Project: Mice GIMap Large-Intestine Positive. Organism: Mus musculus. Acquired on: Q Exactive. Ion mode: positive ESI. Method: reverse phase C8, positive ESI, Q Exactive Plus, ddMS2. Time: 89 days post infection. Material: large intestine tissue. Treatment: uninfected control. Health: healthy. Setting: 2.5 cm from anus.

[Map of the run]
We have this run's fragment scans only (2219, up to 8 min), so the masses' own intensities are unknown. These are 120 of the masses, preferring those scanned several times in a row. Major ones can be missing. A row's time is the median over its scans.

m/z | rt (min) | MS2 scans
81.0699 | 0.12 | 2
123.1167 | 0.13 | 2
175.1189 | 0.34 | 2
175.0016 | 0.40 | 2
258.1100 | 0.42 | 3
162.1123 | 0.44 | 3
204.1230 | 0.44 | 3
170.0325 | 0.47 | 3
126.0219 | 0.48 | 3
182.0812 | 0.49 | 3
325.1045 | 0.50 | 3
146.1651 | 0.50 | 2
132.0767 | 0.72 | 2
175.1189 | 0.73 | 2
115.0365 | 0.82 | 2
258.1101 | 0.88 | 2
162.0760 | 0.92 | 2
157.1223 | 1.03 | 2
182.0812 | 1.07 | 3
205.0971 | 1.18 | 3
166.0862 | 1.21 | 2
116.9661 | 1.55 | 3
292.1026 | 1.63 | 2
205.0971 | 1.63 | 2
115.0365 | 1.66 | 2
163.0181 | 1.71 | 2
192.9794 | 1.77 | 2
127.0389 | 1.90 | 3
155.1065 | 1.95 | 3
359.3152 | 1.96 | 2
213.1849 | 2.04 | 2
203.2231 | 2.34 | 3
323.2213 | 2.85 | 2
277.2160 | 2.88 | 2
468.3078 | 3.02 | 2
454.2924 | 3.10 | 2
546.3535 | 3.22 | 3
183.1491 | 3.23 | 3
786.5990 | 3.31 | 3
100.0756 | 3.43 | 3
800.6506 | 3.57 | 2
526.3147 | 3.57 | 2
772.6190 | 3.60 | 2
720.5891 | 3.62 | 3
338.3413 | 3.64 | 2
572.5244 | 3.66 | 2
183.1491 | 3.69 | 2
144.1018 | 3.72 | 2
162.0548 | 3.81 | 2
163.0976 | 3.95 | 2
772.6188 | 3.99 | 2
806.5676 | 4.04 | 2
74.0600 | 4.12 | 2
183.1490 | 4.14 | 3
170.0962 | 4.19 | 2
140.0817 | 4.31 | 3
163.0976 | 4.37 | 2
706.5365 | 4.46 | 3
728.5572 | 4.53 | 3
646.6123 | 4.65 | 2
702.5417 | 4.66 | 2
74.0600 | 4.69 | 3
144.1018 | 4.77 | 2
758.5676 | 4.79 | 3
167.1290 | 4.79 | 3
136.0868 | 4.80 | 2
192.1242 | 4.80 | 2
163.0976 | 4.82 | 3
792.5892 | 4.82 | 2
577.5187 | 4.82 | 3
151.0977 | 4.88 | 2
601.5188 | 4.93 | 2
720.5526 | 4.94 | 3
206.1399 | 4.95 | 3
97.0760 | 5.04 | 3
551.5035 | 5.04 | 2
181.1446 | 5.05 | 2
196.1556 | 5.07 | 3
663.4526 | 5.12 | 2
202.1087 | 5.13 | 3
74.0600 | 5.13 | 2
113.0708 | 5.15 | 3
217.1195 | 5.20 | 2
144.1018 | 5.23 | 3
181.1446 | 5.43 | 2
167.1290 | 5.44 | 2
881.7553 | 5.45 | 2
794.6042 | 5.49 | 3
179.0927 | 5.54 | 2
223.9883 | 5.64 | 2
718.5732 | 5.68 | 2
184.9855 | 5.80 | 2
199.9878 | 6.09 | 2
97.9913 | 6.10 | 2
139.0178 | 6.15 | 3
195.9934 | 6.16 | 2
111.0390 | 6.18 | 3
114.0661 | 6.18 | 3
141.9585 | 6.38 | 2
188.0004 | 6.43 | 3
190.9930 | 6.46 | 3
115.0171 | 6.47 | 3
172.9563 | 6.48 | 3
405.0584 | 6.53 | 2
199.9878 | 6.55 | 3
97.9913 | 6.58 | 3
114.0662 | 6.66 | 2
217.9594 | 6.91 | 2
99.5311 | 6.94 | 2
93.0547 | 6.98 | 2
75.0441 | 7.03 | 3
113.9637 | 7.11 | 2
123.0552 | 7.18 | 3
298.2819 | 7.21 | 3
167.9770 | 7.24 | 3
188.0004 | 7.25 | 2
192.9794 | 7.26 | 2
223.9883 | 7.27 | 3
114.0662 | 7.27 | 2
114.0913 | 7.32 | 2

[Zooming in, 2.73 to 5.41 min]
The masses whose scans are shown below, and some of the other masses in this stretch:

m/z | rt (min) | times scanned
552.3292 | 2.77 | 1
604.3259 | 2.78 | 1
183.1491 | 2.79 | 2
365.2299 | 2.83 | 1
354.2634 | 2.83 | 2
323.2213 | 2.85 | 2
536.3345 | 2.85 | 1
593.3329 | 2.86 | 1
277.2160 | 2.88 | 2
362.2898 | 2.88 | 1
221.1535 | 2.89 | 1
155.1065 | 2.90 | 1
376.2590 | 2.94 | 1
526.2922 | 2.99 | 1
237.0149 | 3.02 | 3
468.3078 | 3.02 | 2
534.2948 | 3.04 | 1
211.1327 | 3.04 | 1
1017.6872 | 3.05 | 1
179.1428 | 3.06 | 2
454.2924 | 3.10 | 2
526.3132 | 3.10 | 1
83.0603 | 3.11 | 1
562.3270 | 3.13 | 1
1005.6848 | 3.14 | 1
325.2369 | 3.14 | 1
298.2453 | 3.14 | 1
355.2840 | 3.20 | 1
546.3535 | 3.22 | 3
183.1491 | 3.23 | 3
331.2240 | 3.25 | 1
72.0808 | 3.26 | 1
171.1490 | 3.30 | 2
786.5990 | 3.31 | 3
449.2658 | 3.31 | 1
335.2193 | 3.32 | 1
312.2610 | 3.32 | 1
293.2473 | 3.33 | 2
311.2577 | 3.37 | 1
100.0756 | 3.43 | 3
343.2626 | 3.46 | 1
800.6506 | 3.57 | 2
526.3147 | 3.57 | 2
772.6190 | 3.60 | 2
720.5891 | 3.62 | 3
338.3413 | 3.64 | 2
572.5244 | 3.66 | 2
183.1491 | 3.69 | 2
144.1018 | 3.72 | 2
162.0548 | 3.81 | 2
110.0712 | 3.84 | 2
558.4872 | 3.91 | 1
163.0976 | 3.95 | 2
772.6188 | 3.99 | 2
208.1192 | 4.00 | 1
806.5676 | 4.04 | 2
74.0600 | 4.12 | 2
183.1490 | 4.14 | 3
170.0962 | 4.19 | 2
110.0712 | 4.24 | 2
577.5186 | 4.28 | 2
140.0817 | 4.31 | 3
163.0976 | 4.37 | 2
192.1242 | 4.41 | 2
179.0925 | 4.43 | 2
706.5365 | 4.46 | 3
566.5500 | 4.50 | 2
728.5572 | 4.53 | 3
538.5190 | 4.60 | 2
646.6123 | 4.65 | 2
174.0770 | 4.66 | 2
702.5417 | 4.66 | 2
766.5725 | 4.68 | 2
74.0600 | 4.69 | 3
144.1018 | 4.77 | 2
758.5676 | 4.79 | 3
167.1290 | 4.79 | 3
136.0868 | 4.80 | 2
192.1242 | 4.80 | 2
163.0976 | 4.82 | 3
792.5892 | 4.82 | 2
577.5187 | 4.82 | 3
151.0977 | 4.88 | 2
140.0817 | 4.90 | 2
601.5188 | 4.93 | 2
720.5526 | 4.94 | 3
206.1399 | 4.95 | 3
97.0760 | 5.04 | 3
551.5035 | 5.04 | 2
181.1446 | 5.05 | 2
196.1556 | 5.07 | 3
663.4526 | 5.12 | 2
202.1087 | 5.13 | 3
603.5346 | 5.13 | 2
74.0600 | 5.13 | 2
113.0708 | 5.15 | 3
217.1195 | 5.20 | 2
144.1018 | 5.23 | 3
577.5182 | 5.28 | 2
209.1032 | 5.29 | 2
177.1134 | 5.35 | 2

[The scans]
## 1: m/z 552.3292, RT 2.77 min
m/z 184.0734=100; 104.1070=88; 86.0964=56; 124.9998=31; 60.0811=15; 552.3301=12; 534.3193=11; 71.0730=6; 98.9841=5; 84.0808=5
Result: A weak lead: LPC 18:2;O2, C26H50NO9P, [M+H]+. (p = 0.89)

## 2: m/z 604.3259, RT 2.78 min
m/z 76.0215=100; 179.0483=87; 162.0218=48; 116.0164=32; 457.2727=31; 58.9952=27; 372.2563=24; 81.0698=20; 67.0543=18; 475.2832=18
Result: C28H50N3O9S+; most likely C28H49N3O9S as [M+H]+. No structure assigned. (p = 0.80)

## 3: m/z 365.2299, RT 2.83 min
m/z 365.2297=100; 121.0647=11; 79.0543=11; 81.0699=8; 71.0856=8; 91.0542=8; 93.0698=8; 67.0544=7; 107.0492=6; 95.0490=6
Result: Best ion formula, uncertain: C19H34NaO5+. This ion alone may not settle the call. (p = 0.53)

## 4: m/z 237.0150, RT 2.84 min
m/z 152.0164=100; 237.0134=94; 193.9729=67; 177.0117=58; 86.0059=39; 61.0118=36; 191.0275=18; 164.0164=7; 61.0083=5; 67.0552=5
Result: Formula candidates: C10H9N2OS2+ 0.80. If right, neutral C10H8N2OS2, [M+H]+.

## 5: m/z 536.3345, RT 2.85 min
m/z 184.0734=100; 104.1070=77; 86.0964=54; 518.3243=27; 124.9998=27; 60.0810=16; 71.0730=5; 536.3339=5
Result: C26H51NO8P+; most likely C26H50NO8P as [M+H]+. No structure assigned. (p = 0.97) Likely class: Glycerophospholipids.

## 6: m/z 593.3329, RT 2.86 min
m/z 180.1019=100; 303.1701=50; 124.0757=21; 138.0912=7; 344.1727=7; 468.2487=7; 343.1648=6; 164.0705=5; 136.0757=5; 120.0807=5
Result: [M+H]+ of C33H44N4O6, probably Urobilinogen, CCC1=C(C)C(Cc2[nH]c(Cc3[nH]c(CC4NC(=O)C(C)=C4CC)c(C)c3CCC(=O)O)c(CCC(=O)O)c2C)NC1=O. (p = 0.71). Likely class: Tetrapyrroles and derivatives.
Structure candidates for C33H44N4O6 [M+H]+, most likely first: Urobilinogen, CCC1=C(C)C(Cc2[nH]c(Cc3[nH]c(CC4NC(=O)C(C)=C4CC)c(C)c3CCC(=O)O)c(CCC(=O)O)c2C)NC1=O, p=0.71; CCC1=C(C)C(Cc2[nH]c(Cc3[nH]c(CC4NC(=O)C(CC)=C4C)c(C)c3CCC(=O)O)c(CCC(=O)O)c2C)NC1=O, p=0.06; other, p=0.23

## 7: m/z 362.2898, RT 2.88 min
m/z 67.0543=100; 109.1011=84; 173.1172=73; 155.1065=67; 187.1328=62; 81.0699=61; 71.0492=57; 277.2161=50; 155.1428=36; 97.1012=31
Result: C19H40NO5+; most likely C19H36O5 as [M+NH4]+. No structure assigned. (p = 0.98) Likely class: Fatty Acyls.

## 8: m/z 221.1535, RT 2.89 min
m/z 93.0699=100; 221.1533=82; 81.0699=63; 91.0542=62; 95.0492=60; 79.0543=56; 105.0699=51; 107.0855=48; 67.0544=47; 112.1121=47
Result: Small ions: 95.0492 C6H7O+, 93.0699 C7H9+, 91.0542 C7H7+, 81.0699 C6H9+, 79.0543 C6H7+. Often a marker: 91.0542 (benzyl or tropylium); isomers are possible.

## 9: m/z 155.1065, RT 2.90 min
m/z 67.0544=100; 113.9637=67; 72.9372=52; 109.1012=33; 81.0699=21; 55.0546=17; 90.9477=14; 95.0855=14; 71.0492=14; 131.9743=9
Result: C9H15O2+; most likely C9H14O2 as [M+H]+. No structure assigned. (p = 0.90)

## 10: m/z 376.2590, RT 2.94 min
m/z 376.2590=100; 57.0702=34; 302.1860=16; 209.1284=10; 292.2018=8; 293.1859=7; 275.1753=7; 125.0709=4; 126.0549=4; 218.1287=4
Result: [M+H]+ of C21H33N3O3, probably CC(C)(C)C(=O)Nc1cc(NC(=O)C(C)(C)C)cc(NC(=O)C(C)(C)C)c1. (p = 0.75).
Structure candidates for C21H33N3O3 [M+H]+, most likely first: CC(C)(C)C(=O)Nc1cc(NC(=O)C(C)(C)C)cc(NC(=O)C(C)(C)C)c1, p=0.75; other, p=0.25

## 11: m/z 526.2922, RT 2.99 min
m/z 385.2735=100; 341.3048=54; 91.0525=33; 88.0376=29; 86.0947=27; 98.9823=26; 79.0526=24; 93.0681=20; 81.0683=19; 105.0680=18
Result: Composition C27H45NO7P+; not identified further.

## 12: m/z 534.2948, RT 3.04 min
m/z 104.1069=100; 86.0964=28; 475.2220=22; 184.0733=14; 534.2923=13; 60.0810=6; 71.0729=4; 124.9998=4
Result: Likely the lipid LPC 16:0 (C24H50NO7P, [M+K]+). (p = 0.82)

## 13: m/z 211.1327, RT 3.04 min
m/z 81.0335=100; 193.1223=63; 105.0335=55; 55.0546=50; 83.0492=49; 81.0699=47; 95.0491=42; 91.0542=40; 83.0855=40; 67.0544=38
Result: Mass differences fit H2O to 193.1223. Small ions: 95.0491 C6H7O+, 83.0492 C5H7O+, 81.0699 C6H9+, 81.0335 C5H5O+, 55.0546 C4H7+.

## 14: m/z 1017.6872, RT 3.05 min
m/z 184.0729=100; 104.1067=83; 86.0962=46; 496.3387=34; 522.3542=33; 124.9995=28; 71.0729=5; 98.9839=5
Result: Small ions: 104.1067 C5H14NO+, 86.0962 C5H12N+. Often a marker: 104.1067 (choline); isomers are possible.

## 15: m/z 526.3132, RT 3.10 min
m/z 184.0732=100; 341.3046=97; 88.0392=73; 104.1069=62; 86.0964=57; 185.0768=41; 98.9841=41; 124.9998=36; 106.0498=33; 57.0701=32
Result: A weak lead: LPS 18:0, C24H48NO9P, [M+H]+. (p = 0.54)

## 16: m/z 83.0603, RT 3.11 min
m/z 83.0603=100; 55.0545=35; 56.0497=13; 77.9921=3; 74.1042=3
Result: C4H7N2+; most likely C4H6N2 as [M+H]+. No structure assigned.

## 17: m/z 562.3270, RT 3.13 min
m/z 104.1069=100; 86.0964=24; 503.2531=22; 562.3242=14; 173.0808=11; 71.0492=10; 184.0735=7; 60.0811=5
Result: A weak lead: LPC 18:0, C26H54NO7P, [M+K]+. This ion alone may not settle the call. (p = 0.55)

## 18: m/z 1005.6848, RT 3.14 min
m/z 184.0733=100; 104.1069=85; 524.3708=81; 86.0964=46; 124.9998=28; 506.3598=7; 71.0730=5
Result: Small ions: 104.1069 C5H14NO+, 86.0964 C5H12N+. Often a marker: 104.1069 (choline); isomers are possible.

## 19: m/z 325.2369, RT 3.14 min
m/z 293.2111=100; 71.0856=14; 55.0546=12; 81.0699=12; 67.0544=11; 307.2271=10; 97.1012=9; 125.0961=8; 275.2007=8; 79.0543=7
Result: A weak lead: FA 18:3;O2 methyl ester, C19H32O4, [M+H]+. (p = 0.63)

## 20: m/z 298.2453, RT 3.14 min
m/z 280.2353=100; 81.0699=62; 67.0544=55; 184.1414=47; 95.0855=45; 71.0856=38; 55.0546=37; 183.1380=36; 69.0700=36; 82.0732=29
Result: Composition C18H33O3+; not identified further. The selected precursor is its M+1 isotope peak. (p = 0.98)

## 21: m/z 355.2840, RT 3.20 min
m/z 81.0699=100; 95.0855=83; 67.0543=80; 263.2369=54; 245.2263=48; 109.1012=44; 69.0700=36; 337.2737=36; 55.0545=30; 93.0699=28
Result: C21H39O4+; most likely C21H38O4 as [M+H]+. No structure assigned. (p = 0.97)

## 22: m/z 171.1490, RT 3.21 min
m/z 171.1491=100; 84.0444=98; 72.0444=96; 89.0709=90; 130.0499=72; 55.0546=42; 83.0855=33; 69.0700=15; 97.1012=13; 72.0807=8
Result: C9H19N2O+; most likely C9H18N2O as [M+H]+. No structure assigned. (p = 0.90).
Structure candidates for C9H18N2O [M+H]+, most likely first: 3-Cyclohexyl-1,1-dimethylurea, CN(C)C(=O)NC1CCCCC1, p=0.14; other, p=0.86

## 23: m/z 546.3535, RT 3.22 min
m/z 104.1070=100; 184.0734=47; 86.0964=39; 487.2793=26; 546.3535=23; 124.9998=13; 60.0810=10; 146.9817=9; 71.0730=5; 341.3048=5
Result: A weak lead: LPC 20:3, C28H52NO7P, [M+H]+. (p = 0.61)

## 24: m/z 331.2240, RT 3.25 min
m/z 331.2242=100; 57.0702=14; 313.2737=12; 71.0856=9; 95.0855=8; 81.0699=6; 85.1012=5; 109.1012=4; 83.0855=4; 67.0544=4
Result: Best ion formula, uncertain: C19H32NaO3+. (p = 0.64)

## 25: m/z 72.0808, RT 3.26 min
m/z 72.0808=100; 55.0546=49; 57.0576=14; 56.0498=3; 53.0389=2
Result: Composition C4H10N+; not identified further. (p = 1.00)

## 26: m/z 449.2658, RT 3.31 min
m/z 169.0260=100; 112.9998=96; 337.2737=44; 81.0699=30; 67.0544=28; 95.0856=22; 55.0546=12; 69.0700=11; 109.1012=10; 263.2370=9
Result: [M+H]+ of C22H41O7P; a weak lead is CCCCCC=CCC=CCCCCCCCC(=O)OCC(O)COP(=O)(O)OC or something close to it. (p = 0.53) Likely class: Glycerophospholipids.

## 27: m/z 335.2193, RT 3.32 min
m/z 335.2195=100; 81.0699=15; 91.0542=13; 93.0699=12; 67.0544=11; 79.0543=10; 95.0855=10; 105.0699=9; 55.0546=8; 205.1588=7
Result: Best ion formula, uncertain: C18H32NaO4+. This spectrum alone may not be enough to confirm it. (p = 0.53)

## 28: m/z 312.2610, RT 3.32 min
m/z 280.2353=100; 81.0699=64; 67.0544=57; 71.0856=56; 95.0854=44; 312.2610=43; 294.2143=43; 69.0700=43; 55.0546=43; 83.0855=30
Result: Composition C19H35O3+; not identified further. The selected precursor is its M+1 isotope peak. (p = 0.96)

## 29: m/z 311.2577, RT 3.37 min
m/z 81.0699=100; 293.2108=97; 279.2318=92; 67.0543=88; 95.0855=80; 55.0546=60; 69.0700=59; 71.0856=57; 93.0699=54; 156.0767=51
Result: A weak lead: FA 18:2;O methyl ester, C19H34O3, [M+H]+. (p = 0.63)

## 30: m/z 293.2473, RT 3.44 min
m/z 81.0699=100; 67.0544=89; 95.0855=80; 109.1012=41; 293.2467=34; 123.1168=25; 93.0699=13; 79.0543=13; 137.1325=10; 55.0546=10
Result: Comes out with scan 29, and the two masses fit one molecule, C19H34O3, as [M+H]+ there and [M+H-H2O]+ here. Without that clue: A weak lead: FA 18:3 methyl ester, C19H32O2, [M+H]+. (p = 0.59)

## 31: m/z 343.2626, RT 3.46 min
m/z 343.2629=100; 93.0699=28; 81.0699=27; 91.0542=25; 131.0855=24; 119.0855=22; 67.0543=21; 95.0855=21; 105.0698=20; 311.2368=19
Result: Mass differences fit CH4O to 311.2368. Small ions: 131.0855 C10H11+, 119.0855 C9H11+, 93.0699 C7H9+, 91.0542 C7H7+, 81.0699 C6H9+. Often a marker: 91.0542 (benzyl or tropylium); isomers are possible.

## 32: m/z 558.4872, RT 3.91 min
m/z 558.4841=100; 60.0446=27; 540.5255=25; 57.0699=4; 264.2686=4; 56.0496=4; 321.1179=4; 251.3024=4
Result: Likely the lipid Cer 34:2;O2 (C34H65NO3, [M+Na]+). This ion alone may not settle the call. (p = 0.85)

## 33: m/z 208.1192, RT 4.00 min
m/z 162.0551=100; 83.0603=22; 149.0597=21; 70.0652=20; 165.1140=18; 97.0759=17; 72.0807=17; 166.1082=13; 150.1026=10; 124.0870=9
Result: Best ion formula, uncertain: C9H14N5O+. This ion alone may not settle the call.

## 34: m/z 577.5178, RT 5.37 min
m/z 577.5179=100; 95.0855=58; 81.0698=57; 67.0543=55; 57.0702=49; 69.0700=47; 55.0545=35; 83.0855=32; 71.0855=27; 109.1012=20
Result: Best ion formula, uncertain: C37H69O4+. (p = 0.77)

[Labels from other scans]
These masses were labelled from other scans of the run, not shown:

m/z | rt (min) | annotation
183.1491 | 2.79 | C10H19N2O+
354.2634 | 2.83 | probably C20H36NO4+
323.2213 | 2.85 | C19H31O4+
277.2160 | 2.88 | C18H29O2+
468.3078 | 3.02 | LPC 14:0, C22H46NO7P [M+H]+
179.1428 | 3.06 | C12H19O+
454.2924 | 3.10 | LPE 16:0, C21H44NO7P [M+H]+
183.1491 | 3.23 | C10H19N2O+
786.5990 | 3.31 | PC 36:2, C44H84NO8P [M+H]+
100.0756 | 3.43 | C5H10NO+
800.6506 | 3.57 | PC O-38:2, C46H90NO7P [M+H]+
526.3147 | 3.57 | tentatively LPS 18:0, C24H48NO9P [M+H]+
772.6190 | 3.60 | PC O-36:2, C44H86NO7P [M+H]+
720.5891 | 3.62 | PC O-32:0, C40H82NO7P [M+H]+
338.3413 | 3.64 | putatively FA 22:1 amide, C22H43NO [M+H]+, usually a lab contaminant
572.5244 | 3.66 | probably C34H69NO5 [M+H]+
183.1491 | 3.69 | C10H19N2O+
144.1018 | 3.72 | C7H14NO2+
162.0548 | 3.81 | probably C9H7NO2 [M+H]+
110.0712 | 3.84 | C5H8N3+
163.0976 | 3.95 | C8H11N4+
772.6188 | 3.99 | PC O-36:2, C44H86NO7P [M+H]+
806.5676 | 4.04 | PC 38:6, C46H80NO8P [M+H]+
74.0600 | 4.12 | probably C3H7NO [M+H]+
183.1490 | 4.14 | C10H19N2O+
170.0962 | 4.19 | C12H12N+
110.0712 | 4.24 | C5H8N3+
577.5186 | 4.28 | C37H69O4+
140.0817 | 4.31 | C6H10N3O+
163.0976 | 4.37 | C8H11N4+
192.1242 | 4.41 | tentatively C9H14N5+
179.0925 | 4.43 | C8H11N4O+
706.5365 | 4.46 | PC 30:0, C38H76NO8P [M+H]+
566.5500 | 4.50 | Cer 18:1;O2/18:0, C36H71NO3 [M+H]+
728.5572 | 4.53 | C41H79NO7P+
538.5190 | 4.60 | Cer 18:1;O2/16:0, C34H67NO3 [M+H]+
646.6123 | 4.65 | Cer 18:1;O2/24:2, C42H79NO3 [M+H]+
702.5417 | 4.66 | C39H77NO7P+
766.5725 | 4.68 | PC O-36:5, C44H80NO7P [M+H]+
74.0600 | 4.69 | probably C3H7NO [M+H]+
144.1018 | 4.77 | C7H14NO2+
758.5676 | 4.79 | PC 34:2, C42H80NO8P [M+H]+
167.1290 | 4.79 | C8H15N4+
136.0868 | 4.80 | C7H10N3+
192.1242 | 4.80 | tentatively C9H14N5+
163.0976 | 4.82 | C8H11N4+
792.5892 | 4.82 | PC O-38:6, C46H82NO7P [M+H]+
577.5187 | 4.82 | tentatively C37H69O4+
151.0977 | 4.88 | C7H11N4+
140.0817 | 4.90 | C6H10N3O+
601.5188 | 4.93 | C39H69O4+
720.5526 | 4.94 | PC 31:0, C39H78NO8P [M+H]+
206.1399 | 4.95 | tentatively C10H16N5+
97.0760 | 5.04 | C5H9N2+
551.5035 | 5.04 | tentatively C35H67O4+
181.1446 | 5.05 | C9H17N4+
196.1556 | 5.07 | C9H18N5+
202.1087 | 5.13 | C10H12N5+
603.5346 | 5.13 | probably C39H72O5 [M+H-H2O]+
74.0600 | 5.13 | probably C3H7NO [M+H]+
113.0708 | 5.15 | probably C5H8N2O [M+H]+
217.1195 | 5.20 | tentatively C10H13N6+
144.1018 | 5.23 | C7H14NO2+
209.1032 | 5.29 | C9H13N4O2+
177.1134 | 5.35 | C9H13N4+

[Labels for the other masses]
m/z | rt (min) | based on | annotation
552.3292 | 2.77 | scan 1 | tentatively LPC 18:2;O2, C26H50NO9P [M+H]+
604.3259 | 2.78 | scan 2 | probably C28H49N3O9S [M+H]+
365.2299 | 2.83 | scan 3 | tentatively C19H34NaO5+
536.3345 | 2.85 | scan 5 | probably C26H50NO8P [M+H]+
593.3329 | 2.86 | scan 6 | likely Urobilinogen, C33H44N4O6 [M+H]+
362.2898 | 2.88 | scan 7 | probably C19H36O5 [M+NH4]+
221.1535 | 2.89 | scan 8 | unlabelled
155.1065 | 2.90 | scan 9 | probably C9H14O2 [M+H]+
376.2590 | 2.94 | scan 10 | likely CC(C)(C)C(=O)Nc1cc(NC(=O)C(C)(C)C)cc(NC(=O)C(C)(C)C)c1, C21H33N3O3 [M+H]+, usually a lab contaminant
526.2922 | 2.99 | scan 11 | probably C27H45NO7P+
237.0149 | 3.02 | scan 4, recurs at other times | unlabelled (perhaps background, or a peak's tail)
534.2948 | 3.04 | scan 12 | likely LPC 16:0, C24H50NO7P [M+K]+
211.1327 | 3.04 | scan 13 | unlabelled
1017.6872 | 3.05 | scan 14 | unlabelled
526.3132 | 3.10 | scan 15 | tentatively LPS 18:0, C24H48NO9P [M+H]+
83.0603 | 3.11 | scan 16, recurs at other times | probably C4H6N2 [M+H]+ (perhaps background, or a peak's tail)
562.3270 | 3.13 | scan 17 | tentatively LPC 18:0, C26H54NO7P [M+K]+
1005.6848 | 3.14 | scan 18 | unlabelled
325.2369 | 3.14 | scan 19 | tentatively FA 18:3;O2 methyl ester, C19H32O4 [M+H]+
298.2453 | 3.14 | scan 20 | perhaps an isotope peak of C18H33O3+
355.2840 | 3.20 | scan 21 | probably C21H38O4 [M+H]+
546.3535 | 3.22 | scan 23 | tentatively LPC 20:3, C28H52NO7P [M+H]+
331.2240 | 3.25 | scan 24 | tentatively C19H32NaO3+
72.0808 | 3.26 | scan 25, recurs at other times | C4H10N+ (perhaps background, or a peak's tail)
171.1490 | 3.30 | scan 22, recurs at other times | probably C9H18N2O [M+H]+ (perhaps background, or a peak's tail)
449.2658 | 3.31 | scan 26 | tentatively CCCCCC=CCC=CCCCCCCCC(=O)OCC(O)COP(=O)(O)OC or an isomer, C22H41O7P [M+H]+
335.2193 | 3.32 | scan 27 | tentatively C18H32NaO4+
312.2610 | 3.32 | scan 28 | perhaps an isotope peak of C19H35O3+
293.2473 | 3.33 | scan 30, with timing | tentatively FA 18:3 methyl ester, C19H32O2 [M+H]+, though it may just be [M+H-H2O]+ of the molecule that gives 311.2577 (tentatively FA 18:2;O methyl ester)
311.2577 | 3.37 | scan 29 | tentatively FA 18:2;O methyl ester, C19H34O3 [M+H]+
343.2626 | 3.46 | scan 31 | unlabelled
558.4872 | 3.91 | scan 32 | likely Cer 34:2;O2, C34H65NO3 [M+Na]+
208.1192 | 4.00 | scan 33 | tentatively C9H14N5O+
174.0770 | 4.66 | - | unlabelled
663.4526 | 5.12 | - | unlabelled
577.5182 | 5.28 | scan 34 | tentatively C37H69O4+